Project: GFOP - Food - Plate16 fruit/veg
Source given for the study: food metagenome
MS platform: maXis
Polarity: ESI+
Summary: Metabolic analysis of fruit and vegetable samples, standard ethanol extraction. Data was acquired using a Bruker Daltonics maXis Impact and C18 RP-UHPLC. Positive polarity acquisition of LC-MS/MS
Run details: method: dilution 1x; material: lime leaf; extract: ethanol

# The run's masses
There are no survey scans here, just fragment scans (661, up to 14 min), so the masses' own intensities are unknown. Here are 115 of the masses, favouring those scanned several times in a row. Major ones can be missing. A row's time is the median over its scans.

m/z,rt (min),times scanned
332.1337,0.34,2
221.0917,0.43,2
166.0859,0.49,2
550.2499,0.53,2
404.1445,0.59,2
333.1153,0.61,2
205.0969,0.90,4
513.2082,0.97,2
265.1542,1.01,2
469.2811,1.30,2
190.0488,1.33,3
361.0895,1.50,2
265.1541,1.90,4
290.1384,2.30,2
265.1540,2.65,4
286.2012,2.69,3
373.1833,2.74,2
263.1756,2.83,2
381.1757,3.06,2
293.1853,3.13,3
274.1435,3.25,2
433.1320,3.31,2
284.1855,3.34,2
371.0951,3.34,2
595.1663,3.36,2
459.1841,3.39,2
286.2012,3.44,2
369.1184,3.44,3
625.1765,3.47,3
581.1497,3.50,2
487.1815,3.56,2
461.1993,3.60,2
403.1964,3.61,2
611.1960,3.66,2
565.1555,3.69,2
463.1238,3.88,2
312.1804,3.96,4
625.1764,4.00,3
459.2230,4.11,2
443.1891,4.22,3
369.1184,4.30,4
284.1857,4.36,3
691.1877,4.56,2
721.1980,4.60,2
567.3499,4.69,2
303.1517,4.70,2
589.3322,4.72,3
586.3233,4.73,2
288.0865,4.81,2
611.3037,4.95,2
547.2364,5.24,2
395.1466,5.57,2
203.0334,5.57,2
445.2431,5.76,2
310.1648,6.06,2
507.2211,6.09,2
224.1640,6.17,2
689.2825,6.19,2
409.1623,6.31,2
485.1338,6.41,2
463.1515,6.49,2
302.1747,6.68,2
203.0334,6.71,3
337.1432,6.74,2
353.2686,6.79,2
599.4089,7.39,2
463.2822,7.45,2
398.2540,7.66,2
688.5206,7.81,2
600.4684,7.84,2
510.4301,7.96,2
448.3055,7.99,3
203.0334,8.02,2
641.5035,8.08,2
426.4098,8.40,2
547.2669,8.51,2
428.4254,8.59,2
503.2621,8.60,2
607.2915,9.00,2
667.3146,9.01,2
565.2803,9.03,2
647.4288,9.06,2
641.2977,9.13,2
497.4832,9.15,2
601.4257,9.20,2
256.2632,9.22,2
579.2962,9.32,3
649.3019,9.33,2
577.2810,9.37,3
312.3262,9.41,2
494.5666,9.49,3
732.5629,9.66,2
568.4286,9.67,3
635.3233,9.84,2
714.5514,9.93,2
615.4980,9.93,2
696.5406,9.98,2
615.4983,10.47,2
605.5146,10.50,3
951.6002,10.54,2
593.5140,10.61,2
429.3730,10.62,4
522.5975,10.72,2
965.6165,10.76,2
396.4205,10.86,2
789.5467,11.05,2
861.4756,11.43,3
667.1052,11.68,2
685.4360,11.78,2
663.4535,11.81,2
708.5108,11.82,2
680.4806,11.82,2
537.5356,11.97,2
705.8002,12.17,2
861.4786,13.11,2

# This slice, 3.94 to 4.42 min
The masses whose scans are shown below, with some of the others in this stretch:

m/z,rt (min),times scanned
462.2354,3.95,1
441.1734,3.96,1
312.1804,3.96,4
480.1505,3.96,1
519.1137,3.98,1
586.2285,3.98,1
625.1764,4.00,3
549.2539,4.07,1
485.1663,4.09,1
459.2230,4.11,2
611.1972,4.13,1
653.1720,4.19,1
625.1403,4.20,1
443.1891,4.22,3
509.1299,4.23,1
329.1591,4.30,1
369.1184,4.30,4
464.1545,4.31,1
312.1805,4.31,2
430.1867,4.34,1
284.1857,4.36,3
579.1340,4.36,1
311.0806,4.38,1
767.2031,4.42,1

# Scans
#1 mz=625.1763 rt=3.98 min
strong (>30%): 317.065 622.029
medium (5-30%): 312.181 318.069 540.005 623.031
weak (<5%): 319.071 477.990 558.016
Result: Composition C28H33O16+; not identified further. Class: Flavonoids.
Fragment ions: 317.065 C16H13O7+

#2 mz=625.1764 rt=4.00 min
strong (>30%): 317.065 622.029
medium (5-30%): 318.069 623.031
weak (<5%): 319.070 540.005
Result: Composition C28H33O16+; not identified further.
Fragment ions: 317.065 C16H13O7+

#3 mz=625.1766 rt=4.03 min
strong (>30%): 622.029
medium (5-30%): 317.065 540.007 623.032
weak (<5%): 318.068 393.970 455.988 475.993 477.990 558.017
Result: Composition C28H33O16+; not identified further. Some main peaks are unassigned, so the spectrum may be mixed.

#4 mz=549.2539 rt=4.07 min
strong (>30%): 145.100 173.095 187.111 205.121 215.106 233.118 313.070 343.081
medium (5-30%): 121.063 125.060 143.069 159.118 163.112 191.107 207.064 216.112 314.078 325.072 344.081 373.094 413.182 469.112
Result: Low-mass fragments fit 163.112 C11H15O+, 145.100 C11H13+, 125.060 C7H9O2+.

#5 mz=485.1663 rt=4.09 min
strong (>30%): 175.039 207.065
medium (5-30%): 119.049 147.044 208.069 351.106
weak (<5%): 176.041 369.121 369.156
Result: Composition C22H29O12+; not identified further.
Fragment ions: 119.049 C8H7O+ | 147.044 C9H7O2+ | 175.039 C10H7O3+ | 207.065 C11H11O4+ | 351.106 C17H19O8+

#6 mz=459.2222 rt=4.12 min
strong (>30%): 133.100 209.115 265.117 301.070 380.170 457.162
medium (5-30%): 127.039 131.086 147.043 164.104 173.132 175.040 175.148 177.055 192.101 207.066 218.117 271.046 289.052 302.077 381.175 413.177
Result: Ion formula probably C22H35O10+. This ion alone may not settle the call.

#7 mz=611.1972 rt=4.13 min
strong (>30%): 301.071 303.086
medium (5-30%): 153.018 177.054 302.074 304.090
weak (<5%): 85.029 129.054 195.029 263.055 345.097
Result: Formula C28H34O15, ion [M+H]+. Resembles Hesperidin (COc1ccc(C2CC(=O)c3c(O)cc(OC4OC(COC5OC(C)C(O)C(O)C5O)C(O)C(O)C4O)cc3O2)cc1O) but not peak for peak; possibly an isomer. Ambiguous: Neohesperidin (COc1ccc(C2CC(=O)c3c(O)cc(OC4OC(CO)C(O)C(O)C4OC4OC(C)C(O)C(O)C4O)cc3O2)cc1O) fits too. (Phenylpropanoids and polyketides > Flavonoids).
Fragment ions: 85.029 C4H5O2+ | 129.054 C6H9O3+ | 153.018 C7H5O4+ | 177.054 C10H9O3+ | 195.029 C9H7O5+ | 263.055 C13H11O6+ | 301.071 C16H13O6+ | 303.086 C16H15O6+ | 345.097 C18H17O7+

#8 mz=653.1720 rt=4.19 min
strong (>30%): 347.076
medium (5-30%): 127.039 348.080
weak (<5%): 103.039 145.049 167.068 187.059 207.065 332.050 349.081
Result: Composition C29H33O17+; not identified further.
Fragment ions: 127.039 C6H7O3+ | 145.049 C6H9O4+ | 207.065 C11H11O4+ | 347.076 C17H15O8+

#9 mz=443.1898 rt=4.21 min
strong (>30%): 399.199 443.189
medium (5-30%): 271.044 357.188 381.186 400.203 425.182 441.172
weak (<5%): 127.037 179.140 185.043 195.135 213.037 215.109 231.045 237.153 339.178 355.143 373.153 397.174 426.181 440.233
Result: C19H32NaO10+; most likely C19H32O10 as [M+Na]+. No structure assigned.
Fragment ions: 127.037 C4H8NaO3+ | 195.135 C10H20NaO2+ | 213.037 C7H10NaO6+ | 357.188 C16H30NaO7+ | 381.186 C18H30NaO7+ | 399.199 C18H32NaO8+ | 443.189 precursor

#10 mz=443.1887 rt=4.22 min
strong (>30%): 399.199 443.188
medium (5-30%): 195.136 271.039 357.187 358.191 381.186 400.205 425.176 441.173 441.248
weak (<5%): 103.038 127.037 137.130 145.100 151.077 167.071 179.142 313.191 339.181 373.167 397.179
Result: C19H32NaO10+; most likely C19H32O10 as [M+Na]+. No structure assigned.
Fragment ions: 145.100 C11H13+ | 167.071 C9H11O3+ | 179.142 C12H19O+ | 195.136 C10H20NaO2+ | 339.181 C18H27O6+ | 357.187 C16H30NaO7+ | 381.186 C18H30NaO7+ | 399.199 C18H32NaO8+ | 425.176 C19H30NaO9+ | 443.188 precursor

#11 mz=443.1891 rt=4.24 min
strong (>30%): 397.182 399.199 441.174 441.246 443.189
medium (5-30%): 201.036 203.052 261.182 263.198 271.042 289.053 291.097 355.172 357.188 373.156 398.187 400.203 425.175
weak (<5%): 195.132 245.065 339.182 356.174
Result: C19H32NaO10+; most likely C19H32O10 as [M+Na]+. No structure assigned. A better scan would help confirm this.
Fragment ions: 201.036 C6H10NaO6+ | 203.052 C6H12NaO6+ | 245.065 C10H13O7+ | 261.182 C15H26NaO2+ | 263.198 C15H28NaO2+ | 271.042 C9H12NaO8+ | 355.172 C16H28NaO7+ | 357.188 C16H30NaO7+ | 397.182 C18H30NaO8+ | 399.199 C18H32NaO8+ | 425.175 C19H30NaO9+ | 443.189 precursor

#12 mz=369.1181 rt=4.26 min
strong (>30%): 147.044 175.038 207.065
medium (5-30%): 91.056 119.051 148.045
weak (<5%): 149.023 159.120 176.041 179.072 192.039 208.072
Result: Composition C17H21O9+; not identified further. Class: Cinnamic acids and derivatives.
Fragment ions: 147.044 C9H7O2+ | 149.023 C8H5O3+ | 175.038 C10H7O3+ | 207.065 C11H11O4+

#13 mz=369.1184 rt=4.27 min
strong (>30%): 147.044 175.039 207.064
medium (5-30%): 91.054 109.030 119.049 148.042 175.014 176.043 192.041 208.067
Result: Composition C17H21O9+; not identified further.
Fragment ions: 91.054 C7H7+ | 119.049 C8H7O+ | 147.044 C9H7O2+ | 175.039 C10H7O3+ | 207.064 C11H11O4+

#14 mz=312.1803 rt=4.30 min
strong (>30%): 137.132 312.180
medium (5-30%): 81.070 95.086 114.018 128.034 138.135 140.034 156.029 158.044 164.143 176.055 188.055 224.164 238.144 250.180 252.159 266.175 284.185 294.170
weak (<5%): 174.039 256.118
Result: C16H26NO5+; most likely C16H25NO5 as [M+H]+. No structure assigned.
Fragment ions: 81.070 C6H9+ | 95.086 C7H11+ | 114.018 C4H4NO3+ | 128.034 C5H6NO3+ | 137.132 C10H17+ | 140.034 C6H6NO3+ | 156.029 C6H6NO4+ | 158.044 C6H8NO4+ | 164.143 C11H18N+ | 174.039 C6H8NO5+ | 176.055 C6H10NO5+ | 188.055 C7H10NO5+ | 224.164 C13H22NO2+ | 238.144 C13H20NO3+ | 250.180 C15H24NO2+ | 252.159 C14H22NO3+ | 256.118 C12H18NO5+ | 266.175 C15H24NO3+ | 284.185 C15H26NO4+ | 294.170 C16H24NO4+ | 312.180 precursor

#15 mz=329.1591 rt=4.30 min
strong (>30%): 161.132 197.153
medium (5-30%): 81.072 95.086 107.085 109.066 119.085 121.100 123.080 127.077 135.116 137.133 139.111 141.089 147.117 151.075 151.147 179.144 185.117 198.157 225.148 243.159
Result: Ion formula probably C16H25O7+.
Fragment ions: 95.086 C7H11+ | 107.085 C8H11+ | 109.066 C7H9O+ | 119.085 C9H11+ | 121.100 C9H13+ | 123.080 C8H11O+ | 135.116 C10H15+ | 137.133 C10H17+ | 139.111 C9H15O+ | 147.117 C11H15+ | 151.075 C9H11O2+ | 151.147 C11H19+ | 161.132 C12H17+ | 179.144 C12H19O+ | 185.117 C10H17O3+ | 197.153 C12H21O2+ | 225.148 C13H21O3+ | 243.159 C13H23O4+

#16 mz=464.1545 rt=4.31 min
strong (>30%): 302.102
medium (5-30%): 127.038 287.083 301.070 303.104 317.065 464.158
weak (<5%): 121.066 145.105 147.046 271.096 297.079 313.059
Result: C22H26NO10+; most likely C22H25NO10 as [M+H]+. No structure assigned. Class: Quinolines and derivatives.
Fragment ions: 271.096 C16H15O4+ | 301.070 C16H13O6+ | 302.102 C16H16NO5+ | 317.065 C16H13O7+ | 464.158 precursor

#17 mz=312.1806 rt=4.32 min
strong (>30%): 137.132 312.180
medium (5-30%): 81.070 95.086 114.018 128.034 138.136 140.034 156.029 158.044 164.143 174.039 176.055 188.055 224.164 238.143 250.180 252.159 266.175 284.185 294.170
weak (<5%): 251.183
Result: Composition C16H26NO5+; not identified further.
Fragment ions: 81.070 C6H9+ | 95.086 C7H11+ | 114.018 C4H4NO3+ | 128.034 C5H6NO3+ | 137.132 C10H17+ | 140.034 C6H6NO3+ | 156.029 C6H6NO4+ | 158.044 C6H8NO4+ | 164.143 C11H18N+ | 174.039 C6H8NO5+ | 176.055 C6H10NO5+ | 188.055 C7H10NO5+ | 224.164 C13H22NO2+ | 238.143 C13H20NO3+ | 250.180 C15H24NO2+ | 252.159 C14H22NO3+ | 266.175 C15H24NO3+ | 284.185 C15H26NO4+ | 294.170 C16H24NO4+ | 312.180 precursor

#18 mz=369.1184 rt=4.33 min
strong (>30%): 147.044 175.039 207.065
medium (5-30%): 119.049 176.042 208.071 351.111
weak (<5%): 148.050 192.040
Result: Composition C17H21O9+; not identified further. Class: Cinnamic acids and derivatives.
Fragment ions: 119.049 C8H7O+ | 147.044 C9H7O2+ | 175.039 C10H7O3+ | 207.065 C11H11O4+

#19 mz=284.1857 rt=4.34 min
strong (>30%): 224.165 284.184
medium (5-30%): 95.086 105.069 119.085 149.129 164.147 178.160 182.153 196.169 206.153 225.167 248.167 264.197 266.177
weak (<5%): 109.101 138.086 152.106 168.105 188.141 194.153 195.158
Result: Composition C15H26NO4+; not identified further.
Fragment ions: 95.086 C7H11+ | 105.069 C8H9+ | 109.101 C8H13+ | 119.085 C9H11+ | 182.153 C11H20NO+ | 194.153 C12H20NO+ | 196.169 C12H22NO+ | 206.153 C13H20NO+ | 224.165 C13H22NO2+ | 284.184 precursor

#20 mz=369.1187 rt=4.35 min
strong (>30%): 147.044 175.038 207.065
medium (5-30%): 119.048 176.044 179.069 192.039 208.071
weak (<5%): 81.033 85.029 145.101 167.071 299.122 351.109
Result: Composition C17H21O9+; not identified further. Class: Cinnamic acids and derivatives.
Fragment ions: 147.044 C9H7O2+ | 175.038 C10H7O3+ | 179.069 C10H11O3+ | 207.065 C11H11O4+

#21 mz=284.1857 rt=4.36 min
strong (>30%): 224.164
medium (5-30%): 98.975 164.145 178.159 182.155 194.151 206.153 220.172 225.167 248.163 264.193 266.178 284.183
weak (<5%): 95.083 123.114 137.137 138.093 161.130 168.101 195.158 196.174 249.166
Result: Losses from the precursor: C2H4O2 to 224.164. Tentative formulas, best first: C15H26NO4+ 0.89. If right, neutral C15H25NO4, [M+H]+. If C15H26NO4+: peaks explained: 248.163 C15H22NO2+, 224.164 C13H22NO2+, 206.153 C13H20NO+, 178.159 C12H20N+, 168.101 C9H14NO2+.

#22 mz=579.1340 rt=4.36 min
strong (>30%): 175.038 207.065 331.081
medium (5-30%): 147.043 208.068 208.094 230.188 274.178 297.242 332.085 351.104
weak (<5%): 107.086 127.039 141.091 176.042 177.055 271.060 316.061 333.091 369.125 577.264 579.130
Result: C26H27O15+; most likely C26H26O15 as [M+H]+. No structure assigned.
Ranked candidates for C26H26O15 [M+H]+: 0.20 tricin 7-(6-malonylglucoside), COc1cc(-c2cc(=O)c3c(O)cc(OC4OC(COC(=O)CC(=O)O)C(O)C(O)C4O)cc3o2)cc(OC)c1O | 0.80 none of these
Fragment ions: 147.043 C9H7O2+ | 175.038 C10H7O3+ | 177.055 C10H9O3+ | 207.065 C11H11O4+ | 271.060 C15H11O5+ | 331.081 C17H15O7+ | 579.130 precursor

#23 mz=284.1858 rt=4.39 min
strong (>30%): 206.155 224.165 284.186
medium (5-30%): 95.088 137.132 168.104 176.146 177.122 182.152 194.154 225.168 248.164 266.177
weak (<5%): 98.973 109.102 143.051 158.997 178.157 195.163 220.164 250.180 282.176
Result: Composition C15H26NO4+; not identified further.
Fragment ions: 137.132 C10H17+ | 194.154 C12H20NO+ | 206.155 C13H20NO+ | 224.165 C13H22NO2+ | 248.164 C15H22NO2+ | 284.186 precursor

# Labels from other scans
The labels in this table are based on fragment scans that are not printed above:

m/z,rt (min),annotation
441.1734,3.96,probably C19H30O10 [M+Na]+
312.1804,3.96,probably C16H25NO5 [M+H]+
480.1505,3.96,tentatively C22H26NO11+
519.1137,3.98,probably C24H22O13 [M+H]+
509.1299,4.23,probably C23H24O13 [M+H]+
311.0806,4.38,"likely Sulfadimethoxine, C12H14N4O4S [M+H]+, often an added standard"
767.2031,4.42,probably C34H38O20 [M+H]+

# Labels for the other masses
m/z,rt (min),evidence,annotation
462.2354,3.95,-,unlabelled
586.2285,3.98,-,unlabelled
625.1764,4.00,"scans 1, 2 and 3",C28H33O16+
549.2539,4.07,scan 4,unlabelled
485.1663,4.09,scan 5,C22H29O12+
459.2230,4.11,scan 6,tentatively C22H35O10+
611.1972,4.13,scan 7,"tentatively Hesperidin or an isomer, C28H34O15 [M+H]+"
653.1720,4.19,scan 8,C29H33O17+
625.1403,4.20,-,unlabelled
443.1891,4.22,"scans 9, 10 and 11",probably C19H32O10 [M+Na]+
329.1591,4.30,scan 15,tentatively C16H25O7+
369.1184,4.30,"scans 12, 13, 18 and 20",C17H21O9+
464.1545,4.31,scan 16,probably C22H25NO10 [M+H]+
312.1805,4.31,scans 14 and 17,probably C16H25NO5 [M+H]+
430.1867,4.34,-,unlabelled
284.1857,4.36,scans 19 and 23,C15H26NO4+
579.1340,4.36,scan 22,probably C26H26O15 [M+H]+